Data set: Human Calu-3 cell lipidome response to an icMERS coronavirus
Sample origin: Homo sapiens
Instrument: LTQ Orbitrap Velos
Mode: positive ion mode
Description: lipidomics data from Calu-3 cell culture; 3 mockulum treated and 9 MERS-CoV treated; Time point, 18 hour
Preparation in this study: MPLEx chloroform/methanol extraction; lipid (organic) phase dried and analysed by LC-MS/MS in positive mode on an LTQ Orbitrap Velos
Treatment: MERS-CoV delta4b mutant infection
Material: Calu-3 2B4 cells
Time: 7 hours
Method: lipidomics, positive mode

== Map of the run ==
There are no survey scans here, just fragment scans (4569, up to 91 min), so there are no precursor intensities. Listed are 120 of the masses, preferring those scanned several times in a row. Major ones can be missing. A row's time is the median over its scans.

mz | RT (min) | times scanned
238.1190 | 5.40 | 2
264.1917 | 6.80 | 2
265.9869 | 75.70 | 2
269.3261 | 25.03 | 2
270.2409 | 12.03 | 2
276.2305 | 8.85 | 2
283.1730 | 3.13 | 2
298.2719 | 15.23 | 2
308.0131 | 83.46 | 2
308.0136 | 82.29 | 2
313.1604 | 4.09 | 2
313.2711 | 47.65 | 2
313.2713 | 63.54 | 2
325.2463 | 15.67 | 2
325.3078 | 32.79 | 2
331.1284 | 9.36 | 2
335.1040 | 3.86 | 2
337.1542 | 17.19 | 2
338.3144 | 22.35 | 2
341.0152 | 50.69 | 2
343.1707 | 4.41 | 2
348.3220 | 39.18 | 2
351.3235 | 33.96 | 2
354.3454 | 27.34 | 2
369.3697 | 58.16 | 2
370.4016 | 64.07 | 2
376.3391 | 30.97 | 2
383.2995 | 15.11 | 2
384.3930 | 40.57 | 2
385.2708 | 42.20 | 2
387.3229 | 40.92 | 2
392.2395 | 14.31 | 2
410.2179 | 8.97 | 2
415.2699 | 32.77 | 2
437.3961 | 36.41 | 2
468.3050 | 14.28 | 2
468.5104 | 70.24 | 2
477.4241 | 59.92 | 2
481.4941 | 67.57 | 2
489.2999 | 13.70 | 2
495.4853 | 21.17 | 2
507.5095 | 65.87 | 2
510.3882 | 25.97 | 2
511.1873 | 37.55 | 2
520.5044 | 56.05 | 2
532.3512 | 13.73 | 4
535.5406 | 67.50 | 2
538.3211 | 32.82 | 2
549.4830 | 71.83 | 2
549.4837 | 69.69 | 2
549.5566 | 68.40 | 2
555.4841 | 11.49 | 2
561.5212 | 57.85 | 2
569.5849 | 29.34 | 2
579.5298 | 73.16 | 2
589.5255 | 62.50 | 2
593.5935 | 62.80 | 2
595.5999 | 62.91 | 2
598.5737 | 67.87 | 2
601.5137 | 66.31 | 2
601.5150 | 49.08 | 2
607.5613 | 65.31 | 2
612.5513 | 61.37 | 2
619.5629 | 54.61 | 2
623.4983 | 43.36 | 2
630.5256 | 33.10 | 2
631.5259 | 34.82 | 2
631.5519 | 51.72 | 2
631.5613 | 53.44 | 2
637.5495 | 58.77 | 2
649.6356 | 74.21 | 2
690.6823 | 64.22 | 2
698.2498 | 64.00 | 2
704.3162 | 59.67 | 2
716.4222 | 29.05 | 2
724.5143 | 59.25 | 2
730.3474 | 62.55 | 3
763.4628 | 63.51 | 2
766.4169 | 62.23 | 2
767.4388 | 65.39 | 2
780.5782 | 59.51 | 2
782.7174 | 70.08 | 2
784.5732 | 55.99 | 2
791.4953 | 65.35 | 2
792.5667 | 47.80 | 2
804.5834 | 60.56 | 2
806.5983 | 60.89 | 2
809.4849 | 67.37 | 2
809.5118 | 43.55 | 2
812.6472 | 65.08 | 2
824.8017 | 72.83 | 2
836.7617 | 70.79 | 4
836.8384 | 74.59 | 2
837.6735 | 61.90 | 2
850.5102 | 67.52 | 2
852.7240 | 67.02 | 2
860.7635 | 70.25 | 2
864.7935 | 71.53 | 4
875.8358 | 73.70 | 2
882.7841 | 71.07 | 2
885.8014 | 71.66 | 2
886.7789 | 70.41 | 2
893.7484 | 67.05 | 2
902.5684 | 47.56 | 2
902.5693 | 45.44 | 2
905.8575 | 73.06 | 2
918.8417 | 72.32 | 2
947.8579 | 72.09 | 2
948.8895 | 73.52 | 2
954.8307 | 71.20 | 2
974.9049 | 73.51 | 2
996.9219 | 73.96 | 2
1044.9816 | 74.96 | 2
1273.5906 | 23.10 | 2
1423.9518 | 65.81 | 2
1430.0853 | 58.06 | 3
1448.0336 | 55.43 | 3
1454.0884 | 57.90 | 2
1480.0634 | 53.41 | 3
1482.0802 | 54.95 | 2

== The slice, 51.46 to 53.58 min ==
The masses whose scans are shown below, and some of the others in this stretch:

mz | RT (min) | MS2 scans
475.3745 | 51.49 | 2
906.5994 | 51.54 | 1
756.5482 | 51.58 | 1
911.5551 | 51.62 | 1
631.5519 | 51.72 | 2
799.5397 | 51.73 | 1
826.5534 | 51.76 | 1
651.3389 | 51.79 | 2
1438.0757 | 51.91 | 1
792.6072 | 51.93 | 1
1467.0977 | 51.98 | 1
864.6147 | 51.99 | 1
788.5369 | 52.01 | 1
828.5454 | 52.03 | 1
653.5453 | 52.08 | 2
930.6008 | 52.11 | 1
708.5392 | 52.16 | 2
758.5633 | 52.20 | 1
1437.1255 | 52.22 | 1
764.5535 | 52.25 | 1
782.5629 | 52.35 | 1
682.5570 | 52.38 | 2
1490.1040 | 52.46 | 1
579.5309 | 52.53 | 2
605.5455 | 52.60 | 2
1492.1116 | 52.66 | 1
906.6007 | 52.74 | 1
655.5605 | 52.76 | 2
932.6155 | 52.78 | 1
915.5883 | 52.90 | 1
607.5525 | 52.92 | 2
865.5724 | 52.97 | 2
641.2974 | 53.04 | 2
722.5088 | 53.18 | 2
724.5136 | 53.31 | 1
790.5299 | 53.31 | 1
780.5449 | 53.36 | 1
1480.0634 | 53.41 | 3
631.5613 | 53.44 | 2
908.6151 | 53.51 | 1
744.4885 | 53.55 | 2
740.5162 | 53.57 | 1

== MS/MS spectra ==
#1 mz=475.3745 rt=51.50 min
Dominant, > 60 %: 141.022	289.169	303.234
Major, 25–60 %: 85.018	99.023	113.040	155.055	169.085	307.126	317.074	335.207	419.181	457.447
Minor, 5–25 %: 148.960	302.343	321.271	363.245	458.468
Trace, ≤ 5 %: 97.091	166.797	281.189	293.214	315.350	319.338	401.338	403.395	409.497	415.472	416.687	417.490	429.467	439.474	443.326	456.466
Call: Best ion formula, uncertain: C30H51O4+. Much of the strong signal is not assigned to this ion.

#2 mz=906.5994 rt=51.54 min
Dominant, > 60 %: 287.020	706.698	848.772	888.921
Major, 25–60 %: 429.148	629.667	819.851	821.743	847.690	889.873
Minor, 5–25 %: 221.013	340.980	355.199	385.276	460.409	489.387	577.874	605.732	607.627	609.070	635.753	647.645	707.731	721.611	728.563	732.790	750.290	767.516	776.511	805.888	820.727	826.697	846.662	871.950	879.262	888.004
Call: Best ion formula, uncertain: C47H89NO13P+. A better scan would help confirm this.

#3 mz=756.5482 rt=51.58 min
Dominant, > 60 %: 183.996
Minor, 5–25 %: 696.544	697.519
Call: Best ion formula, uncertain: C42H79NO8P+. A better scan would help confirm this.

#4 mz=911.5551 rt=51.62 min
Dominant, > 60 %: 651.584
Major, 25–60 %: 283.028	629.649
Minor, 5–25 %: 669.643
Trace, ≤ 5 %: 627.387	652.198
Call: Ion C47H85NaO13P+, likely [M+Na]+ of C47H85O13P; structure open. A better scan would help confirm this.

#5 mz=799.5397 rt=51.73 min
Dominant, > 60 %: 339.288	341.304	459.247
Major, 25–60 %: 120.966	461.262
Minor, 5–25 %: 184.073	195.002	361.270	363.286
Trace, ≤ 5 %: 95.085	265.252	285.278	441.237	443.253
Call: Best ion formula, uncertain: C42H81NaO10P+.
Annotated peaks:
- 195.002 = C3H9NaO6P+
- 339.288 = C21H39O3+
- 341.304 = C21H41O3+
- 361.270 = C21H38NaO3+
- 363.286 = C21H40NaO3+
- 459.247 = C21H41NaO7P+
- 461.262 = C21H43NaO7P+

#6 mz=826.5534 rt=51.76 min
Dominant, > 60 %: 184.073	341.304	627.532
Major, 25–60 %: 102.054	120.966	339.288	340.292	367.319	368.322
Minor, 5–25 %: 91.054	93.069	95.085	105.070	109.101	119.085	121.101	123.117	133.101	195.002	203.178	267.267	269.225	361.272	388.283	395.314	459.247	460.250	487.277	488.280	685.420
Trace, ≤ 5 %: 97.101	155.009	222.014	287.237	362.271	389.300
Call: Ion C45H81NO10P+, likely [M+H]+ of C45H80NO10P; structure open.
Ranked candidates for C45H80NO10P [M+H]+:
- CCCCCC=CCC=CCC=CCC=CCCCC(=O)OC(COC(=O)CCCCCCCCCCCCCCCCC)COP(=O)(O)OCCNCC(=O)O 0.14
- not listed 0.86
Annotated peaks:
- 91.054 = C7H7+
- 93.069 = C7H9+
- 95.085 = C7H11+
- 97.101 = C7H13+
- 102.054 = C4H8NO2+
- 105.070 = C8H9+
- 109.101 = C8H13+
- 119.085 = C9H11+
- 121.101 = C9H13+
- 123.117 = C9H15+
- 133.101 = C10H13+
- 155.009 = C3H8O5P+
- 184.073 = C5H15NO4P+
- 203.178 = C15H23+
- 267.267 = C18H35O+
- 269.225 = C20H29+
- 287.237 = C20H31O+
- 339.288 = C21H39O3+
- 341.304 = C21H41O3+
- 361.272 = C23H37O3+
- 367.319 = C23H43O3+
- 388.283 = C24H38NO3+
- 395.314 = C24H43O4+
- 627.532 = C41H71O4+

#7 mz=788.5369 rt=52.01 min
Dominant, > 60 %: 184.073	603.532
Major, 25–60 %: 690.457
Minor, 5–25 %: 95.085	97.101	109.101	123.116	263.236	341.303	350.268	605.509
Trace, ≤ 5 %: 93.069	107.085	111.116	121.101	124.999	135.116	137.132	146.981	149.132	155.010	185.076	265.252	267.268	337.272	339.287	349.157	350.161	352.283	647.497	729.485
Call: Ion C42H79NO10P+, likely [M+H]+ of C42H78NO10P; structure open. Class: Glycerophospholipids.
Annotated peaks:
- 95.085 = C7H11+
- 97.101 = C7H13+
- 109.101 = C8H13+
- 121.101 = C9H13+
- 123.116 = C9H15+
- 184.073 = C5H15NO4P+
- 263.236 = C18H31O+
- 265.252 = C18H33O+
- 337.272 = C21H37O3+
- 341.303 = C21H41O3+
- 350.268 = C21H36NO3+
- 603.532 = C39H71O4+
- 690.457 = C40H67O7P+•

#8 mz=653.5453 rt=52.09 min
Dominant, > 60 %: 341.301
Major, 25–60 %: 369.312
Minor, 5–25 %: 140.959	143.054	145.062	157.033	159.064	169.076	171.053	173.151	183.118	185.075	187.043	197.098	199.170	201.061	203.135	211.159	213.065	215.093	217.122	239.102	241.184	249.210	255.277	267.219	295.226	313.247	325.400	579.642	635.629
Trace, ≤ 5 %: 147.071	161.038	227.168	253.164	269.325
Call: The ion is C43H73O4+. A better scan would help confirm this. Much of the strong signal is not assigned to this ion.

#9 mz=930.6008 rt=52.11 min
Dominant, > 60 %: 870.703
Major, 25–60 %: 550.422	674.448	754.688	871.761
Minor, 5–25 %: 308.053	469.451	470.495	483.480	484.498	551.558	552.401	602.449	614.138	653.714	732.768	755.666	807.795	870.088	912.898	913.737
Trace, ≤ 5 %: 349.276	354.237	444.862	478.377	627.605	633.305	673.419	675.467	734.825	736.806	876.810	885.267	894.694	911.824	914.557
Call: Best ion formula, uncertain: C49H89NO13P+. Much of the strong signal is not assigned to this ion.

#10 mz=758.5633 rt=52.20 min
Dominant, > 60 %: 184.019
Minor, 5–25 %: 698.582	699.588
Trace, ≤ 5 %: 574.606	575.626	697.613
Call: The ion is C42H81NO8P+. A better scan would help confirm this. Much of the strong signal is not assigned to this ion.

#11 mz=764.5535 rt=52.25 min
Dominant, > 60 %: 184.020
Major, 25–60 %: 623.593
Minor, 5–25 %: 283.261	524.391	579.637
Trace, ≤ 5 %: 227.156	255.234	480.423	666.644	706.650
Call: Best ion formula, uncertain: C44H79NO7P+. A better scan would help confirm this. Much of the strong signal is not assigned to this ion.

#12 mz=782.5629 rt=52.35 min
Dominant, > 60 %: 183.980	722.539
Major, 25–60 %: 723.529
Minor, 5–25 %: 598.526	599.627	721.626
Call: Best ion formula, uncertain: C44H81NO8P+. A better scan would help confirm this.

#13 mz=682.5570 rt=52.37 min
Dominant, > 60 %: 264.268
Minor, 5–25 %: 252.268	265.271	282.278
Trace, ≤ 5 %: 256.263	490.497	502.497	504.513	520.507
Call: Likely the lipid HexCer 34:1;O2 (C40H77NO8, [M+H-H2O]+).
Annotated peaks:
- 252.268 = C17H34N+
- 264.268 = C18H34N+
- 282.278 = C18H36NO+
- 504.513 = C34H66NO+
- 520.507 = C34H66NO2+

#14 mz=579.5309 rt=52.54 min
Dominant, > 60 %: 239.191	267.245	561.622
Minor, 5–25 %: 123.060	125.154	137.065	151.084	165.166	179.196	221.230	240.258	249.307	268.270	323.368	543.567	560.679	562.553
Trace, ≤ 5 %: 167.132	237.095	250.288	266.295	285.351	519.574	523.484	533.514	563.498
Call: The ion is C37H71O4+. A better scan would help confirm this.

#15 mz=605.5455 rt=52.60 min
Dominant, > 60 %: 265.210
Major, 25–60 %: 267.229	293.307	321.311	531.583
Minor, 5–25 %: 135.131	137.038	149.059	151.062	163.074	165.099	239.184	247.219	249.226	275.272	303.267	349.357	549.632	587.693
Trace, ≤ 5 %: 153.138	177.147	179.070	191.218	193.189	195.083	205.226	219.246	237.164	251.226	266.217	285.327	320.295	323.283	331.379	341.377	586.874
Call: The ion is C39H73O4+. A better scan would help confirm this.

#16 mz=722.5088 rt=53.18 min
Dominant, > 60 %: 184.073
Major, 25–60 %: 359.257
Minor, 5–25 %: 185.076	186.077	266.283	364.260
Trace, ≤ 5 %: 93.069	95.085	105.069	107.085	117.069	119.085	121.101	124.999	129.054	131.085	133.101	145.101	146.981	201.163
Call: The ion is C41H73NO7P+. Class: Glycerophospholipids.
Annotated peaks:
- 184.073 = C5H15NO4P+
- 266.283 = C18H36N+
- 359.257 = C23H35O3+
- 364.260 = C18H39NO4P+

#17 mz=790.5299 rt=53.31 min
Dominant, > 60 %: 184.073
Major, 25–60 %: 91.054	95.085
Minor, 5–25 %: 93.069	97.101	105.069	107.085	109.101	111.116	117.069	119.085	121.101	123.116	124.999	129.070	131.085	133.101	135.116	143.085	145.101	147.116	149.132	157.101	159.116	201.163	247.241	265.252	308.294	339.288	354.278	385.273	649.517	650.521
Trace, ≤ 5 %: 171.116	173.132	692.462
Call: The ion is C45H77NO8P+. Class: Glycerophospholipids.
Annotated peaks:
- 91.054 = C7H7+
- 93.069 = C7H9+
- 95.085 = C7H11+
- 97.101 = C7H13+
- 105.069 = C8H9+
- 107.085 = C8H11+
- 109.101 = C8H13+
- 111.116 = C8H15+
- 117.069 = C9H9+
- 119.085 = C9H11+
- 121.101 = C9H13+
- 123.116 = C9H15+
- 124.999 = C2H6O4P+
- 129.070 = C10H9+
- 131.085 = C10H11+
- 133.101 = C10H13+
- 135.116 = C10H15+
- 143.085 = C11H11+
- 145.101 = C11H13+
- 147.116 = C11H15+
- 149.132 = C11H17+
- 157.101 = C12H13+
- 159.116 = C12H15+
- 171.116 = C13H15+
- 173.132 = C13H17+
- 184.073 = C5H15NO4P+
- 201.163 = C15H21+
- 247.241 = C18H31+
- 265.252 = C18H33O+
- 308.294 = C20H38NO+
- 339.288 = C21H39O3+
- 354.278 = C24H36NO+
- 385.273 = C25H37O3+
- 649.517 = C43H69O4+
- 692.462 = C39H67NO7P+ loss of C6H10O

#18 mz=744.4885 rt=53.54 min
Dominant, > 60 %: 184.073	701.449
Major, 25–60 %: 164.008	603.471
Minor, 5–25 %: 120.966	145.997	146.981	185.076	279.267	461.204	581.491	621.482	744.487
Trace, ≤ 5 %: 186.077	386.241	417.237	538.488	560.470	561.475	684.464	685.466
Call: The ion is C41H72NNaO7P+. Class: Glycerophospholipids.
Annotated peaks:
- 145.997 = C2H6NNaO3P+
- 146.981 = C2H5NaO4P+
- 164.008 = C2H8NNaO4P+
- 279.267 = C19H35O+
- 386.241 = C18H38NNaO4P+
- 461.204 = C23H35NaO6P+
- 701.449 = C39H67NaO7P+ loss of C2H5N
- 744.487 = C41H72NNaO7P+ (precursor)

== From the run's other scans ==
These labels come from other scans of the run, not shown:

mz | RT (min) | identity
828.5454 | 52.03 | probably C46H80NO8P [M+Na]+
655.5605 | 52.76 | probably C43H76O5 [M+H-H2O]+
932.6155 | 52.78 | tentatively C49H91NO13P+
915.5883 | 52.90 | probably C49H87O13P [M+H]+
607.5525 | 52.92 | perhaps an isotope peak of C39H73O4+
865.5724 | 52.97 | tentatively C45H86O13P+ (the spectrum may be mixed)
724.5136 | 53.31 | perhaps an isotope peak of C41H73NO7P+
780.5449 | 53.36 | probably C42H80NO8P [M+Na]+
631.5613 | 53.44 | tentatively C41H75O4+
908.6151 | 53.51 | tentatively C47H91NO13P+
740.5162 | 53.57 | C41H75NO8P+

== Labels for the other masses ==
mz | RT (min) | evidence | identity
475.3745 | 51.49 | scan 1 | tentatively C30H51O4+ (the spectrum may be mixed)
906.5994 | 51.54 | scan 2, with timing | probably [M+NH4]+ of the molecule that gives 911.5551 (C47H85O13P)
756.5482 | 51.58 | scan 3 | tentatively C42H79NO8P+
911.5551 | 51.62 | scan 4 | probably C47H85O13P [M+Na]+
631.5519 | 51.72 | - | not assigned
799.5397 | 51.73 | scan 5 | tentatively C42H81NaO10P+
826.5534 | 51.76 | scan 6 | probably C45H80NO10P [M+H]+
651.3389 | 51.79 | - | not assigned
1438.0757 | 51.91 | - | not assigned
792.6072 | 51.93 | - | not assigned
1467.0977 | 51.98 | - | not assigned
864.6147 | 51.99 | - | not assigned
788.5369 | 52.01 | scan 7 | probably C42H78NO10P [M+H]+
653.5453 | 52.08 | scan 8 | probably C43H73O4+ (the spectrum may be mixed)
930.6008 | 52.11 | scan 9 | tentatively C49H89NO13P+ (the spectrum may be mixed)
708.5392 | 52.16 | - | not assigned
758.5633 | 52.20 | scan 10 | probably C42H81NO8P+ (the spectrum may be mixed)
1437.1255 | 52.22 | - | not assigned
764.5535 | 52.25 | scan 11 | tentatively C44H79NO7P+ (the spectrum may be mixed)
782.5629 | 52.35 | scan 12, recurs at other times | tentatively C44H81NO8P+ (perhaps background, or a peak's tail)
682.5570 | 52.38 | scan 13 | likely HexCer 34:1;O2, C40H77NO8 [M+H-H2O]+
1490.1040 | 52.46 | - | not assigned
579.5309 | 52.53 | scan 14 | probably C37H71O4+
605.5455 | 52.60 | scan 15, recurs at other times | probably C39H73O4+ (perhaps background, or a peak's tail)
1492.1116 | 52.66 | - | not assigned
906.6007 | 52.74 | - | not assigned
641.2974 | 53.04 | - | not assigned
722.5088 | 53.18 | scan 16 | C41H73NO7P+
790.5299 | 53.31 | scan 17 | C45H77NO8P+
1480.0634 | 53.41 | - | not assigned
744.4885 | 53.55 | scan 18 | C41H72NNaO7P+

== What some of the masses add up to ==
- At 51.62 min, 2 masses probably come from one molecule, C47H85O13P: 911.5551 [M+Na]+ and 906.5994 [M+NH4]+.